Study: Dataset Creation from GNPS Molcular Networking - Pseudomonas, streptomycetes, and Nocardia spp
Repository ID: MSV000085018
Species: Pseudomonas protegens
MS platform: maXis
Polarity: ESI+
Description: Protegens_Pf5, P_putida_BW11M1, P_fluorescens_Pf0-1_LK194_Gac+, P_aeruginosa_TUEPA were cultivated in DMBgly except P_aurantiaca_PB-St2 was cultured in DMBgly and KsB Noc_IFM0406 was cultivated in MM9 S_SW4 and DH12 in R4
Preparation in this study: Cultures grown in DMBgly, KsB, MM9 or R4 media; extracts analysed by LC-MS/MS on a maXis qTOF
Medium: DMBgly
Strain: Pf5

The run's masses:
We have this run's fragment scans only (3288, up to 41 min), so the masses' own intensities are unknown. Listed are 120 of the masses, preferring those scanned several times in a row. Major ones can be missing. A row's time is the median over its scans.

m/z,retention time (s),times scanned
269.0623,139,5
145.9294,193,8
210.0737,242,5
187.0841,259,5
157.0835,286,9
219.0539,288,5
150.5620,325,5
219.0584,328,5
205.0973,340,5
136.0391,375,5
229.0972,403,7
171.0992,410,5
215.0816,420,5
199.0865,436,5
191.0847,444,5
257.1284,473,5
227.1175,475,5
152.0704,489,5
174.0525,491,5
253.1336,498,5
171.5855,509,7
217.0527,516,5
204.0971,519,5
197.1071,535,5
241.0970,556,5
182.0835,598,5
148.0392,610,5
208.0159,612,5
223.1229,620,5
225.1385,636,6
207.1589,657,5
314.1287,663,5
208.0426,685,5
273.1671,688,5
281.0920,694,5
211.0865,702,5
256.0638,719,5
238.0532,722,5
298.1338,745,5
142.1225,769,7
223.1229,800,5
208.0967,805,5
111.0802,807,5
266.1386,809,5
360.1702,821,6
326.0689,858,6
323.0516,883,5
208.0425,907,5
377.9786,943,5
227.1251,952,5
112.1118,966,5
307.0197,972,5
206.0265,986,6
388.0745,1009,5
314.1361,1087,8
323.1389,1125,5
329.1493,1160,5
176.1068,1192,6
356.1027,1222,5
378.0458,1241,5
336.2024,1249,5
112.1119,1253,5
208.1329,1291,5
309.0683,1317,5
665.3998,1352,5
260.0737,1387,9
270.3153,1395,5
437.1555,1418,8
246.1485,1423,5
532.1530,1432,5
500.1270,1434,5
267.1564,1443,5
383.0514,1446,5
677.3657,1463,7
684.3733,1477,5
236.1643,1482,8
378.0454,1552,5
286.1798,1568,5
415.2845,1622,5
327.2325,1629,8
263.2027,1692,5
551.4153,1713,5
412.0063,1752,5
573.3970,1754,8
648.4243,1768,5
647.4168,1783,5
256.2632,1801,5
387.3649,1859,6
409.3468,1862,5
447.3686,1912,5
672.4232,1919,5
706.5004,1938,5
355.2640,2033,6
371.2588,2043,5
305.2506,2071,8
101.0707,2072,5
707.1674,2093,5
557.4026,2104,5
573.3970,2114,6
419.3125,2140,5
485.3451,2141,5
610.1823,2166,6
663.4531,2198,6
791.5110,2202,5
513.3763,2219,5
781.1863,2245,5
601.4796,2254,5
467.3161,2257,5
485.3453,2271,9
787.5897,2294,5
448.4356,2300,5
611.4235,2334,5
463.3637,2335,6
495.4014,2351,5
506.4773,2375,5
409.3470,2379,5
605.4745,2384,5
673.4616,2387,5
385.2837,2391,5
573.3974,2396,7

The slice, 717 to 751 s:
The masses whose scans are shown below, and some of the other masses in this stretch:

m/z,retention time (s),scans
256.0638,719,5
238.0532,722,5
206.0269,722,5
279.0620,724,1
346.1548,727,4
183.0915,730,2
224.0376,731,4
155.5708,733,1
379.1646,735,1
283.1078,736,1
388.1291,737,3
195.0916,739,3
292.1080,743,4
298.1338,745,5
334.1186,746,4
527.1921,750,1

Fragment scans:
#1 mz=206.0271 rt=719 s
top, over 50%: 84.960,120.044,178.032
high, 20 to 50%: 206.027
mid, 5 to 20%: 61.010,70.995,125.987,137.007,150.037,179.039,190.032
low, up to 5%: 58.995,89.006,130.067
Composition C10H8NO2S+; not identified further. May be an in-source fragment. (p = 0.98)

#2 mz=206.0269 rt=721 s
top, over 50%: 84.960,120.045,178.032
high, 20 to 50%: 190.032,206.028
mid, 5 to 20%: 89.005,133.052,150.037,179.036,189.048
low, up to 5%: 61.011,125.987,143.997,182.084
Composition C10H8NO2S+; not identified further. May be an in-source fragment. (p = 0.98)

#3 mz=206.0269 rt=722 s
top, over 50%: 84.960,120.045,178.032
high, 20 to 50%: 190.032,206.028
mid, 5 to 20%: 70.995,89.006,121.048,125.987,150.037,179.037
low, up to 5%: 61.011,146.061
Composition C10H8NO2S+; not identified further. May be an in-source fragment. (p = 0.98)

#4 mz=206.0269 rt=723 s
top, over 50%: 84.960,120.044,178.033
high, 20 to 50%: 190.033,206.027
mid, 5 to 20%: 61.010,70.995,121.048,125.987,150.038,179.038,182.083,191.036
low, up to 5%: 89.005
Composition C10H8NO2S+; not identified further. May be an in-source fragment. (p = 0.98)

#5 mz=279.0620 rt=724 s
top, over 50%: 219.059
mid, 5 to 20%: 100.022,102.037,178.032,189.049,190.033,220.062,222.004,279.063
Fragments: 219.059 C11H11N2OS+, 102.037 C4H8NS+. C13H15N2OS2+; most likely C13H14N2OS2 as [M+H]+. No structure assigned. (p = 0.88)

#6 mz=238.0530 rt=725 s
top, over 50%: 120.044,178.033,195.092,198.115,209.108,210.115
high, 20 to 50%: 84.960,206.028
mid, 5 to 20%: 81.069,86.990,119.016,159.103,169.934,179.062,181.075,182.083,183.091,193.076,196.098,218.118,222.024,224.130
Mass differences fit CH4O to 206.028, C2H4O2 to 178.033. Tentatively COC(=O)C1CSC(c2ccccc2O)=N1 or a related isomer (C11H11NO3S, [M+H]+). Much of the strong signal is not assigned to this ion.

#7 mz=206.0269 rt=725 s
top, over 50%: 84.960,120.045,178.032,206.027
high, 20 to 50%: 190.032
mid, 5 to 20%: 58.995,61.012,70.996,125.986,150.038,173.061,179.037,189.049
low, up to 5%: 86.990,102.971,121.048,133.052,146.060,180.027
Composition C10H8NO2S+; not identified further. May be an in-source fragment. (p = 0.98)

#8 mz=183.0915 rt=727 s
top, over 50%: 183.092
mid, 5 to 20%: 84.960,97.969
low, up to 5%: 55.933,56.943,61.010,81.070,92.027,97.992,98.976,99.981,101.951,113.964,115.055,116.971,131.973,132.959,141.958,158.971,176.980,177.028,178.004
Tentative composition C12H11N2+. The call may need more than this one scan.

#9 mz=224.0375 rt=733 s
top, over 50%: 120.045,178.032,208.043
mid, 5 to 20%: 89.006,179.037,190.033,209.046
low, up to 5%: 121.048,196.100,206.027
Mass differences fit CH2O2 to 178.032. Tentatively Dihydroaeruginoic acid, O=C(O)C1CSC(c2ccccc2O)=N1 or a related isomer (C10H9NO3S, [M+H]+). (p = 0.54). Likely class: Carboxylic acids and derivatives.
Chance of each structure for C10H9NO3S [M+H]+: Dihydroaeruginoic acid, O=C(O)C1CSC(c2ccccc2O)=N1, p=0.30; O=C(O)C1CSC(c2ccc(O)cc2)=N1, p=0.04; other, p=0.66

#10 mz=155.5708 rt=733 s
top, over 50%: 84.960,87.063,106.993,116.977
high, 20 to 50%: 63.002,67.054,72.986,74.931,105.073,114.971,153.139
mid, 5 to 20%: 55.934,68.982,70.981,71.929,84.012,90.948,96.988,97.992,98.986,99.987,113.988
No confident match or formula.

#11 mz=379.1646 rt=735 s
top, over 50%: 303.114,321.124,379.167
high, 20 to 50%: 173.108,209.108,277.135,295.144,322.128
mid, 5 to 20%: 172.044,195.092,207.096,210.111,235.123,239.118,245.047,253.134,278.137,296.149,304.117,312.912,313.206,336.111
By mass alone: 173.108 C11H13N2+. Ranked ion formulas (unconfirmed): C14H27N4O6S+ 0.09.

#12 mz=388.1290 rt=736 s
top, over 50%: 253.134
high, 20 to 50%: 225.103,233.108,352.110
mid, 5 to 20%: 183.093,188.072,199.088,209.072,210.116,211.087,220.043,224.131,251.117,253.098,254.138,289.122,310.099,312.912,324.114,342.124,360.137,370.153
Reads as calcium adduct ion (CaC18H24N2O5+). (p = 0.52)

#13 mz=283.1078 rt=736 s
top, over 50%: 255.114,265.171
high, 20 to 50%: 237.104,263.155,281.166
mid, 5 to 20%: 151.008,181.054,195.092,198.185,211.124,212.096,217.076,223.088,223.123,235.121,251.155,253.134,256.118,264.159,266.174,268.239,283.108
Mass differences fit CO to 255.114, CH2O2 to 237.104.

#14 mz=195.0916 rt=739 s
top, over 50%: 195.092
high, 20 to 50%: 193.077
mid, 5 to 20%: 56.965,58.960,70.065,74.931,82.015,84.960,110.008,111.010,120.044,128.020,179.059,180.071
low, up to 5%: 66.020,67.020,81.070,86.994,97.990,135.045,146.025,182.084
Tentative composition C13H11N2+.

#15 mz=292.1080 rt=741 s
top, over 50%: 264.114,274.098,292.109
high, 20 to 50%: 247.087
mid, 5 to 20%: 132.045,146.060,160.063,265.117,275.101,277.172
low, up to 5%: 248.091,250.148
Fragment formulas: 274.098 C17H12N3O+, 264.114 C16H14N3O+. C17H14N3O2+; most likely C17H13N3O2 as [M+H]+. No structure assigned. (p = 0.94). Likely class: Diazanaphthalenes.
Chance of each structure for C17H13N3O2 [M+H]+: O=C1Nc2ccccc2C1Cc1nc2ccccc2c(=O)[nH]1 (in silico), p=0.16; O=c1c2ccccc2nc2n1C1Nc3ccccc3C1(O)C2, p=0.05; other, p=0.79

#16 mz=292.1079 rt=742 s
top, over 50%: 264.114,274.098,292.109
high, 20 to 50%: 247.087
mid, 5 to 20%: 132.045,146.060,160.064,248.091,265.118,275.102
C17H14N3O2+; most likely C17H13N3O2 as [M+H]+. No structure assigned. (p = 0.95). Likely class: Diazanaphthalenes.
Chance of each structure for C17H13N3O2 [M+H]+: O=C1Nc2ccccc2C1Cc1nc2ccccc2c(=O)[nH]1 (in silico), p=0.16; O=c1c2ccccc2nc2n1C1Nc3ccccc3C1(O)C2, p=0.05; other, p=0.79

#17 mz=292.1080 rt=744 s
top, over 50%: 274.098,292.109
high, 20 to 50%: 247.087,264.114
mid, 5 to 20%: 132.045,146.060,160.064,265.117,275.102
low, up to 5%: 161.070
C17H14N3O2+; most likely C17H13N3O2 as [M+H]+. No structure assigned. (p = 0.96). Likely class: Diazanaphthalenes.
Chance of each structure for C17H13N3O2 [M+H]+: O=C1Nc2ccccc2C1Cc1nc2ccccc2c(=O)[nH]1 (in silico), p=0.16; O=c1c2ccccc2nc2n1C1Nc3ccccc3C1(O)C2, p=0.05; other, p=0.79

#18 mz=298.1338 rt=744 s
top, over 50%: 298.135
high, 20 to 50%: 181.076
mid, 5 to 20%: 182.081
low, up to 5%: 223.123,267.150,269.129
C20H16N3+; most likely C20H15N3 as [M+H]+. No structure assigned. (p = 0.91).
Chance of each structure for C20H15N3 [M+H]+: 1-(1H-indol-3-ylmethyl)-9H-pyrido[3,4-b]indole, c1ccc2c(Cc3nccc4c3[nH]c3ccccc34)c[nH]c2c1, p=0.39; 3-[5-(1H-indol-3-yl)-1H-pyrrol-2-yl]-1H-indole, c1ccc2c(-c3ccc(-c4c[nH]c5ccccc45)[nH]3)c[nH]c2c1, p=0.03; other, p=0.58

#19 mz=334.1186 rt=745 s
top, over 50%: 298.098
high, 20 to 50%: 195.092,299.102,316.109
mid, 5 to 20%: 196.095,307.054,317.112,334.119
Mass differences fit H2O to 316.109, 2 H2O to 298.098. Fragment formulas: 316.109 C19H14N3O2+, 298.098 C19H12N3O+, 195.092 C13H11N2+. Tentative composition C19H16N3O3+. (p = 0.63)

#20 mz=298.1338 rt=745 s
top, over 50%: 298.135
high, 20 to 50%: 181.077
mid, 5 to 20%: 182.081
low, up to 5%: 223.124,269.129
C20H16N3+; most likely C20H15N3 as [M+H]+. No structure assigned. (p = 0.91).
Chance of each structure for C20H15N3 [M+H]+: 1-(1H-indol-3-ylmethyl)-9H-pyrido[3,4-b]indole, c1ccc2c(Cc3nccc4c3[nH]c3ccccc34)c[nH]c2c1, p=0.39; 3-[5-(1H-indol-3-yl)-1H-pyrrol-2-yl]-1H-indole, c1ccc2c(-c3ccc(-c4c[nH]c5ccccc45)[nH]3)c[nH]c2c1, p=0.03; other, p=0.58

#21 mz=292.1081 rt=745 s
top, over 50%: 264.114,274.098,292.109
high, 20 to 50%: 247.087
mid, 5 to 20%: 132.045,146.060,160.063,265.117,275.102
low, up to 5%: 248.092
C17H14N3O2+; most likely C17H13N3O2 as [M+H]+. No structure assigned. (p = 0.95). Likely class: Diazanaphthalenes.
Chance of each structure for C17H13N3O2 [M+H]+: O=C1Nc2ccccc2C1Cc1nc2ccccc2c(=O)[nH]1 (in silico), p=0.16; O=c1c2ccccc2nc2n1C1Nc3ccccc3C1(O)C2, p=0.05; other, p=0.79

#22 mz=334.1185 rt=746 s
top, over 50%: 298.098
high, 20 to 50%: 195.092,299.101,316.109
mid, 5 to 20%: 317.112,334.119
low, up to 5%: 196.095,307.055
Mass differences fit H2O to 316.109, 2 H2O to 298.098. Assigned product ions: 316.109 C19H14N3O2+, 298.098 C19H12N3O+, 195.092 C13H11N2+. Tentative composition C19H16N3O3+. (p = 0.63)

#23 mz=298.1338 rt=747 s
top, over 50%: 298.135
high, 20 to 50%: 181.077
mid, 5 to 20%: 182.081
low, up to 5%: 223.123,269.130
C20H16N3+; most likely C20H15N3 as [M+H]+. No structure assigned. (p = 0.91).
Chance of each structure for C20H15N3 [M+H]+: 1-(1H-indol-3-ylmethyl)-9H-pyrido[3,4-b]indole, c1ccc2c(Cc3nccc4c3[nH]c3ccccc34)c[nH]c2c1, p=0.39; 3-[5-(1H-indol-3-yl)-1H-pyrrol-2-yl]-1H-indole, c1ccc2c(-c3ccc(-c4c[nH]c5ccccc45)[nH]3)c[nH]c2c1, p=0.03; other, p=0.58

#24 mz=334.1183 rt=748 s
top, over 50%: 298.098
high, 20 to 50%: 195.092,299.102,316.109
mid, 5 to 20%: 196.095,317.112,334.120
Mass differences fit H2O to 316.109, 2 H2O to 298.098. Fragments: 316.109 C19H14N3O2+, 298.098 C19H12N3O+, 195.092 C13H11N2+. Tentative composition C19H16N3O3+. (p = 0.63)

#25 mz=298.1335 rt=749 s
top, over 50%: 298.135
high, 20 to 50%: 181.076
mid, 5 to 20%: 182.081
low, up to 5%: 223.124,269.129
C20H16N3+; most likely C20H15N3 as [M+H]+. No structure assigned. (p = 0.91).
Chance of each structure for C20H15N3 [M+H]+: 1-(1H-indol-3-ylmethyl)-9H-pyrido[3,4-b]indole, c1ccc2c(Cc3nccc4c3[nH]c3ccccc34)c[nH]c2c1, p=0.39; 3-[5-(1H-indol-3-yl)-1H-pyrrol-2-yl]-1H-indole, c1ccc2c(-c3ccc(-c4c[nH]c5ccccc45)[nH]3)c[nH]c2c1, p=0.03; other, p=0.58

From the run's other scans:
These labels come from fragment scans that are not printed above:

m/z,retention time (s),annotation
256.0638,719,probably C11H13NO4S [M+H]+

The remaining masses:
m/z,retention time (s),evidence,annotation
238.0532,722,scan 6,"tentatively COC(=O)C1CSC(c2ccccc2O)=N1 or an isomer, C11H11NO3S [M+H]+ (the spectrum may be mixed)"
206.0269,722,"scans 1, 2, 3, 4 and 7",C10H8NO2S+
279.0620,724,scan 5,probably C13H14N2OS2 [M+H]+
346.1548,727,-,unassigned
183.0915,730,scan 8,tentatively C12H11N2+
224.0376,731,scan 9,"tentatively Dihydroaeruginoic acid or an isomer, C10H9NO3S [M+H]+"
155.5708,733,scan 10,unassigned
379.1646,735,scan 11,unassigned
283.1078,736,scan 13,unassigned
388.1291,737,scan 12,probably a calcium adduct ion
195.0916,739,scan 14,tentatively C13H11N2+
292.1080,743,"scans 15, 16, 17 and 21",probably C17H13N3O2 [M+H]+
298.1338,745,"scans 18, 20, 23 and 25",probably C20H15N3 [M+H]+
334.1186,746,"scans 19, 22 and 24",tentatively C19H16N3O3+
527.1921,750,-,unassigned